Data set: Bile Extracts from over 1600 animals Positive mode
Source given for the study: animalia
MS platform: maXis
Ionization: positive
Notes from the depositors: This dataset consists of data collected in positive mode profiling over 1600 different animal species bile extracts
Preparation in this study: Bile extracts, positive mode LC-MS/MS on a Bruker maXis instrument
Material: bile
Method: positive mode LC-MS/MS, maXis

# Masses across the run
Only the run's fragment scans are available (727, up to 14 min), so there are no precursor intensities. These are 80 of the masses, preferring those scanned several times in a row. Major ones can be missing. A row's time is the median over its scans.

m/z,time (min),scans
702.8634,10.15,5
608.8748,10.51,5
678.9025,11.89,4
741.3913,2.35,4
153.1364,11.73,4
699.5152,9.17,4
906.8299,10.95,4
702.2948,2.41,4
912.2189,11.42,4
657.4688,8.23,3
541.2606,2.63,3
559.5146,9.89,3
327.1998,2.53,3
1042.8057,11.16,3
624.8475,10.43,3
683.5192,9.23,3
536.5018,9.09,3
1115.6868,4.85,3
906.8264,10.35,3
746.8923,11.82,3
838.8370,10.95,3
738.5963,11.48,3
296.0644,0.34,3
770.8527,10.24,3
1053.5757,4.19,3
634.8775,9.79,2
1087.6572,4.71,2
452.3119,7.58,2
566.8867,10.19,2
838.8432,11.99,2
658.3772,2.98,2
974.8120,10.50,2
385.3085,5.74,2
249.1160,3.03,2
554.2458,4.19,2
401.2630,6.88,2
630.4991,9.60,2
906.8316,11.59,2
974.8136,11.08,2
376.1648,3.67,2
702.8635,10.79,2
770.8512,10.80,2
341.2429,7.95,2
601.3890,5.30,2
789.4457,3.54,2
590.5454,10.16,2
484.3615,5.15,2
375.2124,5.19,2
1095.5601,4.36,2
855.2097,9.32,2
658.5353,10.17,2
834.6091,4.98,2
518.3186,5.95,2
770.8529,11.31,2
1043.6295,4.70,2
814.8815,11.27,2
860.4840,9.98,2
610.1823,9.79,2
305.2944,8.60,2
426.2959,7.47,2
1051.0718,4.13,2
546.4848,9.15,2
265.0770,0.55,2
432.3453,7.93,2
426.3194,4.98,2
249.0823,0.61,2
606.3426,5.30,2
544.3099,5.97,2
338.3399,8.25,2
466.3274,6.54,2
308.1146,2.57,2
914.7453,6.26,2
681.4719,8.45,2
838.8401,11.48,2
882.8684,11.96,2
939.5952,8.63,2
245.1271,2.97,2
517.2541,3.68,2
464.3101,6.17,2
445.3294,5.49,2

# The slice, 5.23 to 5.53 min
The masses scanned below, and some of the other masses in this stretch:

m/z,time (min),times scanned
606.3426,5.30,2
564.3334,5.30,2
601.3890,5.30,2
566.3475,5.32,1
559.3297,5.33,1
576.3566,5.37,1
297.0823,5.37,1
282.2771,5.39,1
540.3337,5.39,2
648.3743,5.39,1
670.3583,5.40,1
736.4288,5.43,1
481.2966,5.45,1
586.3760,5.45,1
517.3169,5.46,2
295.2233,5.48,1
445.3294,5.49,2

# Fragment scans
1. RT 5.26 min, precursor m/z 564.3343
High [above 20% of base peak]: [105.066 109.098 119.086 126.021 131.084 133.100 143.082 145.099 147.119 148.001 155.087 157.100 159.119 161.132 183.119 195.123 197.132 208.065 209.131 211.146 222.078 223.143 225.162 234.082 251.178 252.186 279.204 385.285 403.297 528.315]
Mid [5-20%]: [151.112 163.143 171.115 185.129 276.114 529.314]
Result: C29H51NNaO6S+; most likely C29H51NO6S as [M+Na]+. No structure assigned. Likely class: Steroids and steroid derivatives. This scan alone may not settle the call.
Possible structures for C29H51NO6S [M+Na]+ (probability): 3alpha,7alpha-dihydroxy-5beta-cholestan-26-oyl taurine, CC(CCCC(C)C1CCC2C3C(O)CC4CC(O)CCC4(C)C3CCC12C)C(=O)NCCS(=O)(=O)O (0.26) | CC(CCCCCC(=O)NCCS(=O)(=O)O)C1CCC2C3CCC4CC(O)CCC4(C)C3CC(O)C12C (in silico) (0.03) | none of these (0.71)
Assigned peaks: 119.086: C9H11+ | 126.021: C2H8NO3S+ | 133.100: C10H13+ | 147.119: C8H19S+ | 157.100: C12H13+ | 159.119: C9H19S+ | 161.132: C12H17+ | 183.119: C11H19S+ | 195.123: C8H19O5+ | 222.078: C8H16NO4S+

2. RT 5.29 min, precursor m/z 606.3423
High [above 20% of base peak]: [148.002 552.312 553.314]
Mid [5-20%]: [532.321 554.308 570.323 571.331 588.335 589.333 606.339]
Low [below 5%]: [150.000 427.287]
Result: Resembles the [M+Na]+ spectrum of (((3a,7a,14a)-3,7,14-trihydroxy-24-oxocholan-24-yl)amino)ethanesulfonic acid (CC(CCC(=O)NCCS(=O)(=O)O)C1CCC2(O)C3C(O)CC4CC(O)CCC4(C)C3CCC12C, m/z 538.2809); the precursor differs by +C5H8. Formula C31H53NO7S, [M+Na]+. The scaffold is a hypothesis.

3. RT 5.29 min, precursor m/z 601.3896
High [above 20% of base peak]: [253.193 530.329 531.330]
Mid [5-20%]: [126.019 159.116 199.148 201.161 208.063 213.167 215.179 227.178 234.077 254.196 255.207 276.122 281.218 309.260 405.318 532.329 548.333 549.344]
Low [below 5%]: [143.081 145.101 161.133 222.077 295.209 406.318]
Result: Appears at about the same time as scan 2, and the two masses fit one molecule, C31H53NO7S, as [M+Na]+ there and [M+NH4]+ here. So this ion is probably C31H57N2O7S+.
Assigned peaks: 126.019: C5H4NO3+ | 143.081: C6H11N2O2+ | 145.101: C11H13+ | 159.116: C12H15+ | 201.161: C15H21+ | 208.063: C7H14NO4S+ | 213.167: C13H25S+ | 215.179: C16H23+ | 222.077: C8H16NO4S+ | 227.178: C17H23+ | 234.077: C9H16NO4S+ | 253.193: C19H25+ | 255.207: C19H27+ | 281.218: C16H29N2O2+ | 309.260: C20H37S+ | 530.329: C31H48NO4S+ | 548.333: C31H50NO5S+ (2 H2O + NH3 lost)

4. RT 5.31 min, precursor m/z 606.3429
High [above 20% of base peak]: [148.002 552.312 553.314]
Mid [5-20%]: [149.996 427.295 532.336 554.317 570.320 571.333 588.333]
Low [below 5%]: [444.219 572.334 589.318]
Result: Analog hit: (((3a,7a,14a)-3,7,14-trihydroxy-24-oxocholan-24-yl)amino)ethanesulfonic acid | CC(CCC(=O)NCCS(=O)(=O)O)C1CCC2(O)C3C(O)CC4CC(O)CCC4(C)C3CCC12C | [M+Na]+ | delta +68.0626 | +C5H8. So [M+Na]+ of C31H53NO7S. The link is tentative.
Assigned peaks: 149.996: C5H5NNaOS+ | 588.333: C31H51NNaO6S+ (H2O lost)

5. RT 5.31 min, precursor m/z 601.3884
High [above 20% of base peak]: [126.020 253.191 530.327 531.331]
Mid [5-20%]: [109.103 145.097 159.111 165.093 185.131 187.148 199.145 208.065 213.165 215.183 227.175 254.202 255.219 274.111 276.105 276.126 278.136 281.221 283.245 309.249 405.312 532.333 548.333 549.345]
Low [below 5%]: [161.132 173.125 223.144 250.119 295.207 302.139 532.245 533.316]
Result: Appears at about the same time as scan 2, and the two masses fit one molecule, C31H53NO7S, as [M+Na]+ there and [M+NH4]+ here. So this ion is probably C31H57N2O7S+.
Assigned peaks: 126.020: C2H8NO3S+ | 145.097: C6H13N2O2+ | 159.111: C7H15N2O2+ | 161.132: C12H17+ | 165.093: C7H17O2S+ | 173.125: C8H17N2O2+ | 185.131: C14H17+ | 199.145: C15H19+ | 213.165: C13H25S+ | 227.175: C12H23N2O2+ | 250.119: C17H16NO+ | 276.126: C12H22NO4S+ | 278.136: C15H20NO4+ | 281.221: C16H29N2O2+ | 283.245: C18H35S+ | 309.249: C18H33N2O2+ | 530.327: C31H48NO4S+ | 548.333: C31H50NO5S+ (2 H2O + NH3 lost)

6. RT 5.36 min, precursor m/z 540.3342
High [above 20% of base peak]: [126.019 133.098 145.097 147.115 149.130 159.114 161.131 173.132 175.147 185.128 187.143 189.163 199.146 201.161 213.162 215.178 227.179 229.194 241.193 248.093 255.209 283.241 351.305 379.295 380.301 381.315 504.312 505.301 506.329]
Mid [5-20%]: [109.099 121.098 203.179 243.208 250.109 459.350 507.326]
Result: Ion formula C29H50NO6S+; adduct and structure open. Likely class: Steroids and steroid derivatives.
Assigned peaks: 109.099: C8H13+ | 147.115: C11H15+ | 149.130: C11H17+ | 161.131: C12H17+ | 173.132: C13H17+ | 175.147: C13H19+ | 189.163: C14H21+ | 199.146: C15H19+ | 201.161: C15H21+ | 203.179: C15H23+ | 213.162: C16H21+ | 215.178: C16H23+ | 229.194: C17H25+ | 241.193: C18H25+ | 243.208: C18H27+ | 248.093: C10H18NO4S+ | 250.109: C10H20NO4S+ | 255.209: C19H27+ | 379.295: C27H39O+ | 504.312: C29H46NO4S+ (2 H2O lost)

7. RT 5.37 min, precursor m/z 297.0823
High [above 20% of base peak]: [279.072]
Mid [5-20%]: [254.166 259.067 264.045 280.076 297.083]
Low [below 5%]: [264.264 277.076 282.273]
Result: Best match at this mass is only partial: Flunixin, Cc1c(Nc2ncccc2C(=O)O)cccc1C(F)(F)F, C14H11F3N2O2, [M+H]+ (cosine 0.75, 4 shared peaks). Formula: undetermined. Mass differences fit H2O to 279.072.

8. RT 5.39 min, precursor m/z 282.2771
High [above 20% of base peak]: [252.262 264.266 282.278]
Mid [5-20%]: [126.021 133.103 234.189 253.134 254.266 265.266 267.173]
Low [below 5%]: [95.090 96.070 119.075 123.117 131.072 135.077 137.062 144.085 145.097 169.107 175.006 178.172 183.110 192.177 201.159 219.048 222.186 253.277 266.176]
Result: Tentative composition C18H36NO+.

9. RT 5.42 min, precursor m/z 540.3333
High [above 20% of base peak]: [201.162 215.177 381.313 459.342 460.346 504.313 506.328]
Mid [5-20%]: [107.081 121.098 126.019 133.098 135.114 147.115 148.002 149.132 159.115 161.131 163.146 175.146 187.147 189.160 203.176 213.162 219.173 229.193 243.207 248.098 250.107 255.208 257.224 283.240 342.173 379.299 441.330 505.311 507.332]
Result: Tentative composition C29H50NO6S+.
Assigned peaks: 147.115: C11H15+ | 149.132: C11H17+ | 159.115: C12H15+ | 161.131: C12H17+ | 163.146: C12H19+ | 175.146: C13H19+ | 187.147: C14H19+ | 201.162: C15H21+ | 203.176: C15H23+ | 213.162: C16H21+ | 215.177: C16H23+ | 219.173: C15H23O+ | 229.193: C17H25+ | 243.207: C18H27+ | 255.208: C19H27+ | 257.224: C19H29+ | 283.240: C21H31+ | 342.173: C17H28NO4S+ | 441.330: C29H45O3+ | 459.342: C29H47O4+ (H3NO2S lost) | 504.313: C29H46NO4S+ (2 H2O lost)

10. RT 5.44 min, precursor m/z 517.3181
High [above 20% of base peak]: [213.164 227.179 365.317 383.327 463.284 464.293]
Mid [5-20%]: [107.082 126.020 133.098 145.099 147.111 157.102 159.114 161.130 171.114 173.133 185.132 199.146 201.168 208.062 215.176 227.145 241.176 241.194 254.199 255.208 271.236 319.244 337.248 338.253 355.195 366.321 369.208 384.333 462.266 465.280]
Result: C27H49O7S+; most likely C27H48O7S as [M+H]+. No structure assigned. Likely class: Steroids and steroid derivatives.
Possible structures for C27H48O7S [M+H]+ (probability): CC(CCCC(C)C1CCC2C3C(O)CC4CC(O)CCC4(C)C3CC(O)C12C)COS(=O)(=O)O (in silico) (0.13) | none of these (0.87)
Assigned peaks: 145.099: C11H13+ | 161.130: C12H17+ | 171.114: C13H15+ | 173.133: C13H17+ | 185.132: C14H17+ | 199.146: C15H19+ | 215.176: C16H23+ | 227.145: C13H23OS+ | 241.176: C14H25O3+ | 255.208: C19H27+ | 337.248: C24H33O+ | 369.208: C20H33O4S+ | 383.327: C24H47OS+ | 463.284: C27H43O4S+ (3 H2O lost) | 465.280: C23H45O7S+ (C4H4 lost)

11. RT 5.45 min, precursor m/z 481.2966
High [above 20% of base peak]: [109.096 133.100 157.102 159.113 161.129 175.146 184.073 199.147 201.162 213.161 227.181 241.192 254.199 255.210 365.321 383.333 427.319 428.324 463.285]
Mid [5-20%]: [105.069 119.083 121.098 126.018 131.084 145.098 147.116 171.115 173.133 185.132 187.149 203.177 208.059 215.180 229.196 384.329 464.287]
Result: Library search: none. Formula: undetermined. Mass differences fit H2O to 463.285. Small ions: 147.116 C11H15+, 126.018 C5H4NO3+.

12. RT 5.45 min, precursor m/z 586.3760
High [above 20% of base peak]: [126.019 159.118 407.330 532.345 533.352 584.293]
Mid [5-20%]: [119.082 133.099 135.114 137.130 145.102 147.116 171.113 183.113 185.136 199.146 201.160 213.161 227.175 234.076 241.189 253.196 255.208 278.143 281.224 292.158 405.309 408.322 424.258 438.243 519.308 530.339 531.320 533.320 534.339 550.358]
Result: C31H56NO7S+; most likely C31H55NO7S as [M+H]+. No structure assigned. This scan alone may not settle the call.
Assigned peaks: 126.019: C5H4NO3+ | 133.099: C10H13+ | 137.130: C10H17+ | 145.102: C8H17S+ | 147.116: C11H15+ | 159.118: C9H19S+ | 199.146: C15H19+ | 213.161: C16H21+ | 253.196: C16H29S+ | 255.208: C19H27+ | 281.224: C21H29+ | 292.158: C13H26NO4S+ | 405.309: C29H41O+ | 438.243: C23H36NO7+ | 519.308: C30H47O5S+ | 532.345: C31H50NO4S+ (3 H2O lost) | 534.339: C27H52NO7S+ (C4H4 lost)

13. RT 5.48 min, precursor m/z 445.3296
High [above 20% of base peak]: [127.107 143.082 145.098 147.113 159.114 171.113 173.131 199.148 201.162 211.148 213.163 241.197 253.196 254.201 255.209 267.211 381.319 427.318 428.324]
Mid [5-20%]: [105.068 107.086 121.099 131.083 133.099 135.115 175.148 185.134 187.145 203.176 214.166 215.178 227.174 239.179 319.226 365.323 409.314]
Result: C28H45O4+; most likely C28H48O6 as [M+H-2H2O]+. No structure assigned. Likely class: Steroids and steroid derivatives.
Assigned peaks: 105.068: C8H9+ | 107.086: C8H11+ | 121.099: C9H13+ | 133.099: C10H13+ | 135.115: C10H15+ | 159.114: C12H15+ | 173.131: C13H17+ | 175.148: C13H19+ | 187.145: C14H19+ | 199.148: C15H19+ | 201.162: C15H21+ | 211.148: C16H19+ | 213.163: C16H21+ | 215.178: C16H23+ | 239.179: C18H23+ | 255.209: C19H27+ | 267.211: C20H27+ | 319.226: C20H31O3+ | 427.318: C28H43O3+ (H2O lost)

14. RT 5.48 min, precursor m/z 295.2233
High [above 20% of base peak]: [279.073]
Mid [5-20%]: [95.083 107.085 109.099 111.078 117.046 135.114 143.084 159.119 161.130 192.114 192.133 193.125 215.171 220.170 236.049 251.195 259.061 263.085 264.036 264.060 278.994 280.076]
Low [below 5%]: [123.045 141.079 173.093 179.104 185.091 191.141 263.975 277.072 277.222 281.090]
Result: Tentative composition C18H31O3+. This scan alone may not settle the call. Much of the strong signal is not assigned to this ion.

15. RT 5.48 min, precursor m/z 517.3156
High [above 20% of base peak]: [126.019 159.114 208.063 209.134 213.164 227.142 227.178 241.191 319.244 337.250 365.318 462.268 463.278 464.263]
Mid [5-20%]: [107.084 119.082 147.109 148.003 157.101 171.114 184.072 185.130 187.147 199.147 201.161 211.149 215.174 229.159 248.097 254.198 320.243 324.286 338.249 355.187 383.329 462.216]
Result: C27H49O7S+; most likely C27H48O7S as [M+H]+. No structure assigned. Likely class: Steroids and steroid derivatives. This scan alone may not settle the call.
Assigned peaks: 107.084: C8H11+ | 157.101: C12H13+ | 159.114: C12H15+ | 171.114: C13H15+ | 185.130: C14H17+ | 187.147: C14H19+ | 199.147: C15H19+ | 201.161: C15H21+ | 209.134: C13H21S+ | 211.149: C13H23S+ | 227.142: C16H19O+ | 227.178: C17H23+ | 241.191: C18H25+ | 337.250: C24H33O+ | 365.318: C24H45S+ | 383.329: C24H47OS+

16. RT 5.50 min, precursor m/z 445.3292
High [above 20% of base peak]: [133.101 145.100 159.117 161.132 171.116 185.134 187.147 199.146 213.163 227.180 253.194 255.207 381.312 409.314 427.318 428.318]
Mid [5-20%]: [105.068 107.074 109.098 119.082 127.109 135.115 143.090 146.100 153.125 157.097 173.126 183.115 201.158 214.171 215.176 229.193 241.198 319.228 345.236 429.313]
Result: Ion formula C28H45O4+; adduct and structure open. Likely class: Steroids and steroid derivatives.
Assigned peaks: 105.068: C8H9+ | 127.109: C8H15O+ | 133.101: C10H13+ | 135.115: C10H15+ | 145.100: C11H13+ | 153.125: C10H17O+ | 159.117: C12H15+ | 161.132: C12H17+ | 171.116: C13H15+ | 183.115: C14H15+ | 187.147: C14H19+ | 199.146: C15H19+ | 213.163: C16H21+ | 215.176: C16H23+ | 229.193: C17H25+ | 253.194: C19H25+ | 255.207: C19H27+ | 381.312: C27H41O+ (CH2O2 + H2O lost) | 427.318: C28H43O3+ (H2O lost)

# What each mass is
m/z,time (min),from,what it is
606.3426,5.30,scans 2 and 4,probably C31H53NO7S [M+Na]+
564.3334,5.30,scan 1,probably C29H51NO6S [M+Na]+
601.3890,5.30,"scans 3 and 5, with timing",probably [M+NH4]+ of the molecule that gives 606.3426 (C31H53NO7S)
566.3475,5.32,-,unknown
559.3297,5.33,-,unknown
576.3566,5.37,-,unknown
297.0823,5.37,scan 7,unknown
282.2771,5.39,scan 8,tentatively C18H36NO+
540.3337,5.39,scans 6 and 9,C29H50NO6S+
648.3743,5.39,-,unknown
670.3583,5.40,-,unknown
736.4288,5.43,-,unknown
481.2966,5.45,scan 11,unknown
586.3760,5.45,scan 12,probably C31H55NO7S [M+H]+
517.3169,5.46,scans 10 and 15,probably C27H48O7S [M+H]+
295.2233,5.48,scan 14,tentatively C18H31O3+ (the spectrum may be mixed)
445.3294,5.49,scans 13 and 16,probably C28H48O6 [M+H-2H2O]+

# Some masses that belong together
- At 5.30 min, 2 masses probably come from one molecule, C31H53NO7S: 606.3426 [M+Na]+ and 601.3890 [M+NH4]+.